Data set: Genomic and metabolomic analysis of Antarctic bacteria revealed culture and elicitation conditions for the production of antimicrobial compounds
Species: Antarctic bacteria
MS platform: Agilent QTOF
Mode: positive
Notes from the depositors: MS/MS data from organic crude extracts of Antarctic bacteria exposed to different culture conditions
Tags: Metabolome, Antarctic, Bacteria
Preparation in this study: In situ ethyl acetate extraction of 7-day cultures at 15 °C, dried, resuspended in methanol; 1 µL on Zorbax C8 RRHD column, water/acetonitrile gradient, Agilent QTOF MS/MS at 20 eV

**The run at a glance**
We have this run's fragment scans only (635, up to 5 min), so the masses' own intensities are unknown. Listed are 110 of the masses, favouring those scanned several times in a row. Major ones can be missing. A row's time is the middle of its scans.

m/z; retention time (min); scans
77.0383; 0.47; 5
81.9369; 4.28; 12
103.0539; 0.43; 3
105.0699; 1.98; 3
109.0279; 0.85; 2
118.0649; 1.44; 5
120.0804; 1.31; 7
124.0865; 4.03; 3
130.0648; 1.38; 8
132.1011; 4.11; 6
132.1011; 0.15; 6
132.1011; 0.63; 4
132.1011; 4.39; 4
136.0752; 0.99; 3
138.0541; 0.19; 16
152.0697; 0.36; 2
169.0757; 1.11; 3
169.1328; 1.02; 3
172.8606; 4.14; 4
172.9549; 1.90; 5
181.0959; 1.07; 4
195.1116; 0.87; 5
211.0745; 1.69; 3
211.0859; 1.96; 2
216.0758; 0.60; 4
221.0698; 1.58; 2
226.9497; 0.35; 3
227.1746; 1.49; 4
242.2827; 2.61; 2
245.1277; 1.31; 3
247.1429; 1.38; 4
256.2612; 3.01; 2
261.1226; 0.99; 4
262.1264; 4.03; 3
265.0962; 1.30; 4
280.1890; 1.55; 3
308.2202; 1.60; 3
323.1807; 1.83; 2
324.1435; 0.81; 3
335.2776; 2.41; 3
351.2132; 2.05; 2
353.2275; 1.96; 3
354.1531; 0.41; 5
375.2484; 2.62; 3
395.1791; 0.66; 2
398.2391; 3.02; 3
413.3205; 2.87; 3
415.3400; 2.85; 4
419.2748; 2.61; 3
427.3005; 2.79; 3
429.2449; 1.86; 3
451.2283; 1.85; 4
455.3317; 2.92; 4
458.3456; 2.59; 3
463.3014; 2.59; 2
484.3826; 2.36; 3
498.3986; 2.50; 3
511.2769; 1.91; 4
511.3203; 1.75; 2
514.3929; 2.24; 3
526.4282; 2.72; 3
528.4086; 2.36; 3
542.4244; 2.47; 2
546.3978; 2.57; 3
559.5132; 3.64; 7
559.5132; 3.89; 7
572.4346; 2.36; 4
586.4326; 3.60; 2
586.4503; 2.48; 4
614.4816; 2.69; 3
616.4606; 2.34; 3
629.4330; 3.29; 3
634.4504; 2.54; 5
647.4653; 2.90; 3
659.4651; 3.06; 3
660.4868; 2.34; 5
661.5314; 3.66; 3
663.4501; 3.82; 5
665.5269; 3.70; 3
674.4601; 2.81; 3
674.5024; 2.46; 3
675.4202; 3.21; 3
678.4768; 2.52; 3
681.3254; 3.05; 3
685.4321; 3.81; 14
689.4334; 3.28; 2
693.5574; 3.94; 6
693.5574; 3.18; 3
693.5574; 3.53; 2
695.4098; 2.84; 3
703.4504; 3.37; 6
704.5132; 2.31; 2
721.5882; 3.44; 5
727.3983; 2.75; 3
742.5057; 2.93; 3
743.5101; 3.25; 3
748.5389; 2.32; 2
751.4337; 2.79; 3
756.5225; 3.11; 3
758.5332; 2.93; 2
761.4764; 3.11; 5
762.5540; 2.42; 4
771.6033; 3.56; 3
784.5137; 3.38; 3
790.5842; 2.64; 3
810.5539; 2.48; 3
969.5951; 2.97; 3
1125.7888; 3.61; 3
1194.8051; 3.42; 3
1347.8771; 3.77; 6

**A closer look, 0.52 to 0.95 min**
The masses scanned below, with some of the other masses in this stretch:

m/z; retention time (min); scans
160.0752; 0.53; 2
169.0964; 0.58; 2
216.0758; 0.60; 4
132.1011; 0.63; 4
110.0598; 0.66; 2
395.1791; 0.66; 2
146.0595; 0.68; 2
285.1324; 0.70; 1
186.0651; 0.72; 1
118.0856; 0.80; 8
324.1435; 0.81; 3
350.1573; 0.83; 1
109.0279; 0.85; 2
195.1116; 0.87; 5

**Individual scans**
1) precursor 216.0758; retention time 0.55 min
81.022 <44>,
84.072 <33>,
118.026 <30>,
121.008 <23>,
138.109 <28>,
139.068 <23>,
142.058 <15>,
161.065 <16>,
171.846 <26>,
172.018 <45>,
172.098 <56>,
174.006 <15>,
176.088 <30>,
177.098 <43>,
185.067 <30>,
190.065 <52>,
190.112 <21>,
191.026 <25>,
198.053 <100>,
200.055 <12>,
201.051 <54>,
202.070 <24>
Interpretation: Tentative composition C11H10N3O2+. A better scan would help confirm this.

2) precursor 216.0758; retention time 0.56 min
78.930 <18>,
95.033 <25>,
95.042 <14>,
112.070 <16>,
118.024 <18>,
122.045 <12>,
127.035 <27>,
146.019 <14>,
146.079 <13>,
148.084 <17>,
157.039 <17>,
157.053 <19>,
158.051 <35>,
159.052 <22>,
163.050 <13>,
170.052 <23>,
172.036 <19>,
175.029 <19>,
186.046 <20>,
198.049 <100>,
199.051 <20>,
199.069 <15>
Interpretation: Tentative composition C11H10N3O2+. A better scan would help confirm this. Some main peaks are unassigned, so the spectrum may be mixed.

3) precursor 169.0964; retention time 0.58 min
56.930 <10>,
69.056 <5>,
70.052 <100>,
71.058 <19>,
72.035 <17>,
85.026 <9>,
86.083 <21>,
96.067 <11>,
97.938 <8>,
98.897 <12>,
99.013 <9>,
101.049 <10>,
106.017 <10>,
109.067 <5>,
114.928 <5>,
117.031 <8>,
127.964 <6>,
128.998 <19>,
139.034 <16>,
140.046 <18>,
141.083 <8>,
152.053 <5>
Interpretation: Tentative composition C8H13N2O2+. A better scan would help confirm this. Confidence 0.84.

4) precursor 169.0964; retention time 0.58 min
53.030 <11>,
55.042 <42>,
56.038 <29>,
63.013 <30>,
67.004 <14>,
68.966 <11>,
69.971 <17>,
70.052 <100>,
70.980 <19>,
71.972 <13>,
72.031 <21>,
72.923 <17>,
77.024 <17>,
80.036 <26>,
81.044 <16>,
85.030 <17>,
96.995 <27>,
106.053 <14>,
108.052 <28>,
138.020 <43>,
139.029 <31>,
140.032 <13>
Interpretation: Tentative composition C8H13N2O2+. Some main peaks are unassigned, so the spectrum may be mixed.

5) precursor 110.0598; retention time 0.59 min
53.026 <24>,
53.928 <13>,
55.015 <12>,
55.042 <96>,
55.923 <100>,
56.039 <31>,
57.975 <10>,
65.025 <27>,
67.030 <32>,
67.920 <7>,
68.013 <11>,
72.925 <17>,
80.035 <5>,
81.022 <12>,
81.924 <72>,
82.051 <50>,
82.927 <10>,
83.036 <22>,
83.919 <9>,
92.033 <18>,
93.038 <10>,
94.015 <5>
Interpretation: Tentative composition C6H8NO+. Some main peaks are unassigned, so the spectrum may be mixed.

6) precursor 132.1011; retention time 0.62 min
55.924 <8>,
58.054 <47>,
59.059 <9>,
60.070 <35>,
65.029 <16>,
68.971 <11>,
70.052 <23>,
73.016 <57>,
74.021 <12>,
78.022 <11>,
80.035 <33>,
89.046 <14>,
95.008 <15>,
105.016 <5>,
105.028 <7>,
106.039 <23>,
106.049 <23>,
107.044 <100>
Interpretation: Tentative composition C6H14NO2+.

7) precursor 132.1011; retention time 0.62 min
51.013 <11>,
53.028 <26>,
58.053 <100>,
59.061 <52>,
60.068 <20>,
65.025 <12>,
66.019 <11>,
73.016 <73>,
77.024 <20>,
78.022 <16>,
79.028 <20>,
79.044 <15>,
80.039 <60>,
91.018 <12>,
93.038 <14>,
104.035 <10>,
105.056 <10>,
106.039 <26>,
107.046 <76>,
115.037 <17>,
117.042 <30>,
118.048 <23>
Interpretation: Tentative composition C6H14NO2+. Some main peaks are unassigned, so the spectrum may be mixed.

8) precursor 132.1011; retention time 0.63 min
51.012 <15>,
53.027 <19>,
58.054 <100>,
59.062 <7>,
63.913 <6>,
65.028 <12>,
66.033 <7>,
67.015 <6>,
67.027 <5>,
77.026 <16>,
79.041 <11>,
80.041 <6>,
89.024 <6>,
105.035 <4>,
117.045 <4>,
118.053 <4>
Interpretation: Tentative composition C6H14NO2+. A better scan would help confirm this. Some main peaks are unassigned, so the spectrum may be mixed.

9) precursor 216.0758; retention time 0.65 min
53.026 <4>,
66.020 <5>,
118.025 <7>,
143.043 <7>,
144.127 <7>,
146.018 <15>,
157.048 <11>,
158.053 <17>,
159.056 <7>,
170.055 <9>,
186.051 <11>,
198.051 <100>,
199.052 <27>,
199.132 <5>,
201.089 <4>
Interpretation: Tentative composition C11H10N3O2+. A better scan would help confirm this. Some main peaks are unassigned, so the spectrum may be mixed.

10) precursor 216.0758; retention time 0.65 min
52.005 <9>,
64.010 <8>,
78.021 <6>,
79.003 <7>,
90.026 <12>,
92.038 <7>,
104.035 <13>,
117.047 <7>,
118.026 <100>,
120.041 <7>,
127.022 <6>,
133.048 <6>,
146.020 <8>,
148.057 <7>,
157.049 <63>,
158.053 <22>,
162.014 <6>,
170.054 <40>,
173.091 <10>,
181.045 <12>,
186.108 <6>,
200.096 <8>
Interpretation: Tentative composition C11H10N3O2+. A better scan would help confirm this. Some main peaks are unassigned, so the spectrum may be mixed.

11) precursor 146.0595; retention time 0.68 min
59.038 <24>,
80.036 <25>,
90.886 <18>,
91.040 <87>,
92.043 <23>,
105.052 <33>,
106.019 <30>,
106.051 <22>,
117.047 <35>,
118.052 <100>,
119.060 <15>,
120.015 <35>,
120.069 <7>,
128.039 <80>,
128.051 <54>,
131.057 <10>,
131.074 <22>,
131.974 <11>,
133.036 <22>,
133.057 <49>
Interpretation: Tentative composition C9H8NO+. A better scan would help confirm this.

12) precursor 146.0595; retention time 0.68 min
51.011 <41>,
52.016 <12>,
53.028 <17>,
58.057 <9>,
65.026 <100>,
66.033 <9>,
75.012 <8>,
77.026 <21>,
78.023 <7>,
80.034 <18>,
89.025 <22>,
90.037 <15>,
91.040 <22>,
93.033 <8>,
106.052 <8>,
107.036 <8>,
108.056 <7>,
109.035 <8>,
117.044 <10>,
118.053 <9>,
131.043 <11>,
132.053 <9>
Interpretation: Tentative composition C9H8NO+. Confidence 0.60.
Peaks: m/z 93.033 C6H5O+ loss of C3H3N | m/z 66.033 C4H4N+ loss of C5H4O

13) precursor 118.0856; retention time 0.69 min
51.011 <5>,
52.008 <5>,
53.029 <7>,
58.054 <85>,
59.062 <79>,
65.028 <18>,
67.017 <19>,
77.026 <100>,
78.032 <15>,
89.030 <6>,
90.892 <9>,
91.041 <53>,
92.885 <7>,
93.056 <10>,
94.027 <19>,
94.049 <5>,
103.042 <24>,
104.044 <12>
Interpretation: Tentative composition C5H12NO2+. Some main peaks are unassigned, so the spectrum may be mixed.

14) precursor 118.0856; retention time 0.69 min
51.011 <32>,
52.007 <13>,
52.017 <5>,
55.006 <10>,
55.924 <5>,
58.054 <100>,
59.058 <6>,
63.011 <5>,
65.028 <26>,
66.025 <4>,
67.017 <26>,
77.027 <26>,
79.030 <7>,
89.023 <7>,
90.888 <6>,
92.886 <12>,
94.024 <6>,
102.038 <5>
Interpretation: Tentative composition C5H12NO2+. A better scan would help confirm this. Some main peaks are unassigned, so the spectrum may be mixed.

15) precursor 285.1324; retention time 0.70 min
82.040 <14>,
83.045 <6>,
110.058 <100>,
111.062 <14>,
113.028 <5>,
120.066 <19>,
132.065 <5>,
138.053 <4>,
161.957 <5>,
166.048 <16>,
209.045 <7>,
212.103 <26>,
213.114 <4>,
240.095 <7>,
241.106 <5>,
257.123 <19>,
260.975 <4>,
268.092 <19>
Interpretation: [M+H]+ of C15H16N4O2; a weak lead is CYCLO(-HIS-PHE), O=C1NC(Cc2cnc[nH]2)C(=O)NC1Cc1ccccc1 or something close to it. Confidence 0.65. Likely class: Carboxylic acids and derivatives. A better scan would help confirm this.
Peaks: m/z 241.106 C13H13N4O+ loss of C2H4O | m/z 213.114 C12H13N4+ loss of C3H4O2 | m/z 82.040 C3H4N3+

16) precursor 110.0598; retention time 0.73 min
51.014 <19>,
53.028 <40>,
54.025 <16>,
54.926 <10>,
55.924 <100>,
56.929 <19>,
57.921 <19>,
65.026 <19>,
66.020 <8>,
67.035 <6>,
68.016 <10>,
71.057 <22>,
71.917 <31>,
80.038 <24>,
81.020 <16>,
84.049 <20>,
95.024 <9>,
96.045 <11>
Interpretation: Tentative composition C6H8NO+. A better scan would help confirm this. Some main peaks are unassigned, so the spectrum may be mixed.

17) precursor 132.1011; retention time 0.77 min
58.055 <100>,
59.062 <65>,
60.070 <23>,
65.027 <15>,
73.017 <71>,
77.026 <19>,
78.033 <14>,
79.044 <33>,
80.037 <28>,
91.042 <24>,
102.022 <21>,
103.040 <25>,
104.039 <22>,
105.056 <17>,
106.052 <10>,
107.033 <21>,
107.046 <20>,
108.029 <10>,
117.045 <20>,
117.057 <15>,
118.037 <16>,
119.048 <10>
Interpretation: Tentative composition C6H14NO2+. Some main peaks are unassigned, so the spectrum may be mixed.

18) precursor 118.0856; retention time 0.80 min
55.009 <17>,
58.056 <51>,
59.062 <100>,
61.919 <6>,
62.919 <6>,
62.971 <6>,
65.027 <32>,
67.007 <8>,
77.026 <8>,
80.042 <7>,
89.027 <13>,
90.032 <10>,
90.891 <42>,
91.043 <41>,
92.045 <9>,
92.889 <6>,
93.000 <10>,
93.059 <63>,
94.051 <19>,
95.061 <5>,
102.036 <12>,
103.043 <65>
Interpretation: Tentative composition C5H12NO2+. A better scan would help confirm this.

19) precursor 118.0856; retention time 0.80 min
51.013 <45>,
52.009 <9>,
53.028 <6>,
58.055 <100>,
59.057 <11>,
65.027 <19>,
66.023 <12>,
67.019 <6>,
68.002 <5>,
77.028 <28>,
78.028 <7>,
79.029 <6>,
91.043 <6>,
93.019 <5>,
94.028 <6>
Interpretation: Tentative composition C5H12NO2+. A better scan would help confirm this. Some main peaks are unassigned, so the spectrum may be mixed.

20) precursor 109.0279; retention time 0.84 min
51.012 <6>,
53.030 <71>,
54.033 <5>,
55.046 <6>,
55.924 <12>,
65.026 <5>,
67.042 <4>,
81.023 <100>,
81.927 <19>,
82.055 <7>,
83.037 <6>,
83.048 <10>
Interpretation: Composition C6H5O2+; not identified further. A better scan would help confirm this. Some main peaks are unassigned, so the spectrum may be mixed.

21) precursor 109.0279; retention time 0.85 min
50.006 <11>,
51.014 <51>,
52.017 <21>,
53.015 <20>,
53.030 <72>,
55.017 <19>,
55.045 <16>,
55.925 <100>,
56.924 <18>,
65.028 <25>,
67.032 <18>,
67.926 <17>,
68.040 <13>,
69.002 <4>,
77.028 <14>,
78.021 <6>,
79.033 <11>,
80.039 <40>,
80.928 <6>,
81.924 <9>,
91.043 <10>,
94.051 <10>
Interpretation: Composition C6H5O2+; not identified further. A better scan would help confirm this. Some main peaks are unassigned, so the spectrum may be mixed.

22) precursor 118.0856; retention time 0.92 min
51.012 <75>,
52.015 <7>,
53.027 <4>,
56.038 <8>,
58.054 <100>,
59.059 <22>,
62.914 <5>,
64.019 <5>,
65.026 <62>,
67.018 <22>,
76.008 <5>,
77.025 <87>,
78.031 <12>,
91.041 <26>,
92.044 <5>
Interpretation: Tentative composition C5H12NO2+. A better scan would help confirm this. Some main peaks are unassigned, so the spectrum may be mixed.

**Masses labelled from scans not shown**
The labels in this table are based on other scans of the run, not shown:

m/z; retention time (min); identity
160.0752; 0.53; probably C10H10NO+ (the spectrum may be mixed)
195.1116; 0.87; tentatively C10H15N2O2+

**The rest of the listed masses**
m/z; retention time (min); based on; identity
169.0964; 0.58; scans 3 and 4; tentatively C8H13N2O2+
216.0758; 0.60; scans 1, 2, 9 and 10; tentatively C11H10N3O2+
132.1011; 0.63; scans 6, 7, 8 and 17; tentatively C6H14NO2+
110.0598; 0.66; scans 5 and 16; tentatively C6H8NO+ (the spectrum may be mixed)
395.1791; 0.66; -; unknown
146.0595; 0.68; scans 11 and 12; tentatively C9H8NO+
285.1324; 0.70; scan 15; tentatively CYCLO(-HIS-PHE) or an isomer, C15H16N4O2 [M+H]+
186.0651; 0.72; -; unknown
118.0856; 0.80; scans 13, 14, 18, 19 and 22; tentatively C5H12NO2+ (the spectrum may be mixed)
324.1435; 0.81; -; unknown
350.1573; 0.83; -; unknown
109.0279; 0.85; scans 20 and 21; probably C6H5O2+ (the spectrum may be mixed)